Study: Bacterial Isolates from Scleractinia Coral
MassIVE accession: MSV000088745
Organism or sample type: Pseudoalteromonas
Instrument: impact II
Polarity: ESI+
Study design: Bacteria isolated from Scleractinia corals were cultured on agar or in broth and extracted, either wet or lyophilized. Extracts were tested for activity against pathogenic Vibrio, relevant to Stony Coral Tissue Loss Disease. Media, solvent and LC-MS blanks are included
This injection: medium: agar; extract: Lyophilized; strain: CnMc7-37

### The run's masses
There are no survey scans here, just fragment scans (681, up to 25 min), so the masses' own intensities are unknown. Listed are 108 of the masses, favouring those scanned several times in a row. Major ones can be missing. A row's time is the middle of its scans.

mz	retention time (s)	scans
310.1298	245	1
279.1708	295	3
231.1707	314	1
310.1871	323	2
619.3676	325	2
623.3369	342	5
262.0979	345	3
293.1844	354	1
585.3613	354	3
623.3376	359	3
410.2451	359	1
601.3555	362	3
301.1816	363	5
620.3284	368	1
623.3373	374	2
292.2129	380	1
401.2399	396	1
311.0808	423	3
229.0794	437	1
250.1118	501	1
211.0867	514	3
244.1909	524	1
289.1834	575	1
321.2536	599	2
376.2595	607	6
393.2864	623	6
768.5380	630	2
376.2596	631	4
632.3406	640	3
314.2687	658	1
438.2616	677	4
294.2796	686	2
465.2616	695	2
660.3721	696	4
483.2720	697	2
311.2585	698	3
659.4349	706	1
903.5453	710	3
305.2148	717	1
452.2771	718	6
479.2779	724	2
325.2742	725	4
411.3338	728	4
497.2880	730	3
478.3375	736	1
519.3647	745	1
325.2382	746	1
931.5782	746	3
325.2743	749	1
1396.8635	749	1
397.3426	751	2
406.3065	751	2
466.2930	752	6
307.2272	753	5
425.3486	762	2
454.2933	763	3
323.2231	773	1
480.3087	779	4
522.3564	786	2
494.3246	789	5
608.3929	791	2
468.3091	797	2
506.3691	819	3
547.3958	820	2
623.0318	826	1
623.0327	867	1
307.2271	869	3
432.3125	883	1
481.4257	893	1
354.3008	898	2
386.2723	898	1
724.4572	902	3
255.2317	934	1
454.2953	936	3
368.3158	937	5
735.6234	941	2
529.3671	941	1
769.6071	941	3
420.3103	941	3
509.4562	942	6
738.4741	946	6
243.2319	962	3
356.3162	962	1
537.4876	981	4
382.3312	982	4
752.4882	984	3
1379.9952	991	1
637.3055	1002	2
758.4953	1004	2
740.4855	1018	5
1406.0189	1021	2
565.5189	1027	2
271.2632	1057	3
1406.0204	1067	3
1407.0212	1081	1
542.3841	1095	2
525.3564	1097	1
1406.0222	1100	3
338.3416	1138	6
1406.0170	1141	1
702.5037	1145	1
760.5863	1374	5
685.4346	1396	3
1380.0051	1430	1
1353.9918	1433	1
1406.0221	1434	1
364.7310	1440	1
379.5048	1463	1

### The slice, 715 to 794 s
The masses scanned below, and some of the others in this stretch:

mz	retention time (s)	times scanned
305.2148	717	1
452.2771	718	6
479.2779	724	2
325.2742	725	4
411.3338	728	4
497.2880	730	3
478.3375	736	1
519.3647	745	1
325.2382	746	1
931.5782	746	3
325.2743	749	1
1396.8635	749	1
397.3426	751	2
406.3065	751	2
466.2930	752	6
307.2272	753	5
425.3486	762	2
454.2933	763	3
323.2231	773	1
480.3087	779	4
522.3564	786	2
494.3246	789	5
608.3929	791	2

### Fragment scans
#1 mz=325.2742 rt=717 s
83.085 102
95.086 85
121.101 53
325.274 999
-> Best ion formula, uncertain: C20H37O3+. Confidence 0.90.
Possible structures for C20H36O3 [M+H]+ (probability):
CC(=O)OC1CCCC2(C)C(C(C)CCCC(C)(C)O)CCC12: 0.13
CC(=O)OC1CCCC2(C)C(C(C)CCC(O)C(C)C)CCC12: 0.05
none of these: 0.82
Peak assignments:
325.274 precursor
121.101 C9H13+
95.086 C7H11+
83.085 C6H11+

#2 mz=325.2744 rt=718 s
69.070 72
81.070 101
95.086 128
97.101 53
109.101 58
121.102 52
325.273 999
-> Composition C20H37O3+; not identified further. Confidence 0.91.
Peak assignments:
325.273 precursor
121.102 C9H13+
109.101 C8H13+
97.101 C7H13+
95.086 C7H11+
81.070 C6H9+
69.070 C5H9+

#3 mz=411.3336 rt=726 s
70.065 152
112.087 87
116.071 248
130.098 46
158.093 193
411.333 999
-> Ion C22H43N4O3+, likely [M+H]+ of C22H42N4O3; structure open. Confidence 0.96.
Peak assignments:
411.333 precursor
158.093 C6H12N3O2+
130.098 C5H12N3O+
116.071 C5H10NO2+
112.087 C5H10N3+
70.065 C4H8N+

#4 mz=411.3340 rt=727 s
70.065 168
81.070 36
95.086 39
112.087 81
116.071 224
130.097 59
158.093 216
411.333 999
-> Ion C22H43N4O3+, likely [M+H]+ of C22H42N4O3; structure open. Confidence 0.96.
Peak assignments:
411.333 precursor
158.093 C6H12N3O2+
130.097 C5H12N3O+
116.071 C5H10NO2+
112.087 C5H10N3+
95.086 C7H11+
81.070 C6H9+
70.065 C4H8N+

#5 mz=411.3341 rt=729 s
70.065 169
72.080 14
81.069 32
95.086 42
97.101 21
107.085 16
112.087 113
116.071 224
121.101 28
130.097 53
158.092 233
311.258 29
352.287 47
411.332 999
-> C22H42N4O3, [M+H]+: FA 16:1 amide of arginine or an isomer (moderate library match).
Peak assignments:
411.332 precursor
158.092 C6H12N3O2+
130.097 C5H12N3O+
121.101 C9H13+
116.071 C5H10NO2+
112.087 C5H10N3+
107.085 C8H11+
97.101 C7H13+
95.086 C7H11+
81.069 C6H9+
72.080 C4H10N+
70.065 C4H8N+

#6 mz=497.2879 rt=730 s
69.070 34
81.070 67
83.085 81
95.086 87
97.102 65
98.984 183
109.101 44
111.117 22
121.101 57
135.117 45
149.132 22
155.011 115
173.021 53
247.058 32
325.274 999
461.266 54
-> Ion C23H46O9P+, likely [M+H]+ of C23H45O9P; structure open. Confidence 0.99.
Peak assignments:
461.266 C23H42O7P+
325.274 C20H37O3+
173.021 C3H10O6P+
155.011 C3H8O5P+
135.117 C10H15+
121.101 C9H13+
109.101 C8H13+
98.984 H4O4P+
97.102 C7H13+
95.086 C7H11+
83.085 C6H11+
81.070 C6H9+

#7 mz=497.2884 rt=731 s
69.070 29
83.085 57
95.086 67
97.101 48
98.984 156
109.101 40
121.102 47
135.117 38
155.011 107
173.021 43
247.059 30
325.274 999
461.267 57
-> Ion C23H46O9P+, likely [M+H]+ of C23H45O9P; structure open. Confidence 0.98.
Peak assignments:
461.267 C23H42O7P+
325.274 C20H37O3+
173.021 C3H10O6P+
155.011 C3H8O5P+
121.102 C9H13+
98.984 H4O4P+
97.101 C7H13+
95.086 C7H11+
83.085 C6H11+

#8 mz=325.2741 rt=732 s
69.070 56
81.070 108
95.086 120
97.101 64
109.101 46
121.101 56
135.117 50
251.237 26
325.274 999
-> Composition C20H37O3+; not identified further. Confidence 0.99.
Peak assignments:
325.274 precursor
251.237 C17H31O+
135.117 C10H15+
121.101 C9H13+
109.101 C8H13+
97.101 C7H13+
95.086 C7H11+
81.070 C6H9+
69.070 C5H9+

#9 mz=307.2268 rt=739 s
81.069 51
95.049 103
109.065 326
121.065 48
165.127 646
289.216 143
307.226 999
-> Ion C19H31O3+, likely [M+H]+ of C19H30O3; structure open. Confidence 0.73.
Possible structures for C19H30O3 [M+H]+ (probability):
9-(3-methyl-5-pentylfuran-2-yl)non-8-enoic acid, CCCCCc1cc(C)c(C=CCCCCCCC(=O)O)o1: 0.20
none of these: 0.80
Peak assignments:
307.226 precursor
289.216 C19H29O2+
165.127 C11H17O+
121.065 C8H9O+
109.065 C7H9O+
95.049 C6H7O+
81.069 C6H9+

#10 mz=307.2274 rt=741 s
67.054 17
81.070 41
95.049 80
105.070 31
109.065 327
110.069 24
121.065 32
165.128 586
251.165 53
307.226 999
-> Ion C19H31O3+, likely [M+H]+ of C19H30O3; structure open. Confidence 0.75.
Possible structures for C19H30O3 [M+H]+ (probability):
9-(3-methyl-5-pentylfuran-2-yl)non-8-enoic acid, CCCCCc1cc(C)c(C=CCCCCCCC(=O)O)o1: 0.20
none of these: 0.80
Peak assignments:
307.226 precursor
251.165 C15H23O3+
165.128 C11H17O+
121.065 C8H9O+
109.065 C7H9O+
105.070 C8H9+
95.049 C6H7O+
81.070 C6H9+

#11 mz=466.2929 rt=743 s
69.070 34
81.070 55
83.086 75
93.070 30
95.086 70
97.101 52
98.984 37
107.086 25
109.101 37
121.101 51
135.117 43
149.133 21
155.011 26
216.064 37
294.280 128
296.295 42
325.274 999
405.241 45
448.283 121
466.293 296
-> LPE 17:1, C22H44NO7P, [M+H]+; lysophosphatidylethanolamine by its class-specific fragments. Double-bond position and branching are not determined.
Peak assignments:
466.293 precursor
448.283 C22H43NO6P+
405.241 C20H38O6P+
325.274 C20H37O3+
296.295 C19H38NO+
294.280 C19H36NO+
135.117 C10H15+
121.101 C9H13+
97.101 C7H13+
95.086 C7H11+
83.086 C6H11+
81.070 C6H9+

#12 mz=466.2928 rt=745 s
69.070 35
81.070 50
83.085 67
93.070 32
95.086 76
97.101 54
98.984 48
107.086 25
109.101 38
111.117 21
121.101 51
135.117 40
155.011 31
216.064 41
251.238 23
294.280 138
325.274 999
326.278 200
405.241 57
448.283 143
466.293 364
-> lysophosphatidylethanolamine; LPE 17:1; C22H44NO7P; [M+H]+.
Peak assignments:
466.293 precursor
448.283 C22H43NO6P+
405.241 C20H38O6P+
325.274 C20H37O3+
294.280 C19H36NO+
216.064 C5H15NO6P+
121.101 C9H13+
98.984 H4O4P+
97.101 C7H13+
95.086 C7H11+
83.085 C6H11+
81.070 C6H9+

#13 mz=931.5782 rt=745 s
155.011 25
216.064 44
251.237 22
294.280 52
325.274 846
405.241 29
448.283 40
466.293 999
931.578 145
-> Composition C44H89N2O14P2+; not identified further. Confidence 0.96.
Peak assignments:
931.578 precursor
325.274 C20H37O3+
294.280 C19H36NO+
216.064 C5H15NO6P+

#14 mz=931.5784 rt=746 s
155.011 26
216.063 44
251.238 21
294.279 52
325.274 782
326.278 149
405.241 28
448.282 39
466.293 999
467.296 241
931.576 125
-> Best ion formula, uncertain: C44H89N2O14P2+. Confidence 0.81.
Peak assignments:
931.576 precursor
325.274 C20H37O3+
294.279 C19H36NO+
216.063 C5H15NO6P+

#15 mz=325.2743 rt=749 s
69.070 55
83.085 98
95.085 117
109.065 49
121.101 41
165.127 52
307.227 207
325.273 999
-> Best ion formula, uncertain: C20H37O3+. Confidence 0.59.
Peak assignments:
325.273 precursor
165.127 C11H17O+
121.101 C9H13+
109.065 C7H9O+
95.085 C7H11+
83.085 C6H11+
69.070 C5H9+

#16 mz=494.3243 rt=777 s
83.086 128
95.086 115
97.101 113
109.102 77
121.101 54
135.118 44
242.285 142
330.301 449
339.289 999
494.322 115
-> Best ion formula, uncertain: C24H49NO7P+. Confidence 0.54.
Peak assignments:
494.322 precursor
339.289 C21H39O3+
330.301 C19H40NO3+
242.285 C16H36N+
135.118 C10H15+
121.101 C9H13+
109.102 C8H13+
97.101 C7H13+
95.086 C7H11+
83.086 C6H11+

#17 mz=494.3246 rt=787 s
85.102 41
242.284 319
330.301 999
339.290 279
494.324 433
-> Best ion formula, uncertain: C24H49NO7P+. Confidence 0.54.
Peak assignments:
494.324 precursor
339.290 C21H39O3+
330.301 C19H40NO3+
242.284 C16H36N+
85.102 C6H13+

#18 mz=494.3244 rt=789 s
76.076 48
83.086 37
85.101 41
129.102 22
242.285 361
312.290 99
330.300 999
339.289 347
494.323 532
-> Best ion formula, uncertain: C24H49NO7P+. Confidence 0.54.
Peak assignments:
494.323 precursor
339.289 C21H39O3+
330.300 C19H40NO3+
312.290 C19H38NO2+
242.285 C16H36N+
85.101 C6H13+
76.076 C3H10NO+

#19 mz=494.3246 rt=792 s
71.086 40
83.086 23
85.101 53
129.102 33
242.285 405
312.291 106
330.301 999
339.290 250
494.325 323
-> Best ion formula, uncertain: C24H49NO7P+. Confidence 0.54.
Peak assignments:
494.325 precursor
339.290 C21H39O3+
330.301 C19H40NO3+
312.291 C19H38NO2+
242.285 C16H36N+
85.101 C6H13+

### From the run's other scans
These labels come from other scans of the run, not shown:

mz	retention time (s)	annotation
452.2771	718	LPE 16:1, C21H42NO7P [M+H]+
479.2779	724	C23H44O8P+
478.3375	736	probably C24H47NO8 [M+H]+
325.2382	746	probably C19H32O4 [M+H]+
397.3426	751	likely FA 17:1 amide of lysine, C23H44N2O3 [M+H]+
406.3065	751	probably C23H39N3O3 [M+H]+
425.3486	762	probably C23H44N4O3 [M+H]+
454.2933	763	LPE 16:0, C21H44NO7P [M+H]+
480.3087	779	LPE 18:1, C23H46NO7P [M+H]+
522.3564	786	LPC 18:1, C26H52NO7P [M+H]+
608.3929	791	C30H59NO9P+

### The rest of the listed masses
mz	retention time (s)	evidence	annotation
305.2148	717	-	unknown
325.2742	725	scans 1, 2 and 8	tentatively C20H37O3+
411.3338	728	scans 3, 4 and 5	tentatively FA 16:1 amide of arginine or an isomer, C22H42N4O3 [M+H]+
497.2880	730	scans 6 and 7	probably C23H45O9P [M+H]+
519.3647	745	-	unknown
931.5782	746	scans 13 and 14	C44H89N2O14P2+
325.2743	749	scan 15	tentatively C20H37O3+
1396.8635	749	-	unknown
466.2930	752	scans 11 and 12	LPE 17:1, C22H44NO7P [M+H]+
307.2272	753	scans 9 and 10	probably C19H30O3 [M+H]+
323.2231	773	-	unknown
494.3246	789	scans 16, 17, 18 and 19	tentatively C24H49NO7P+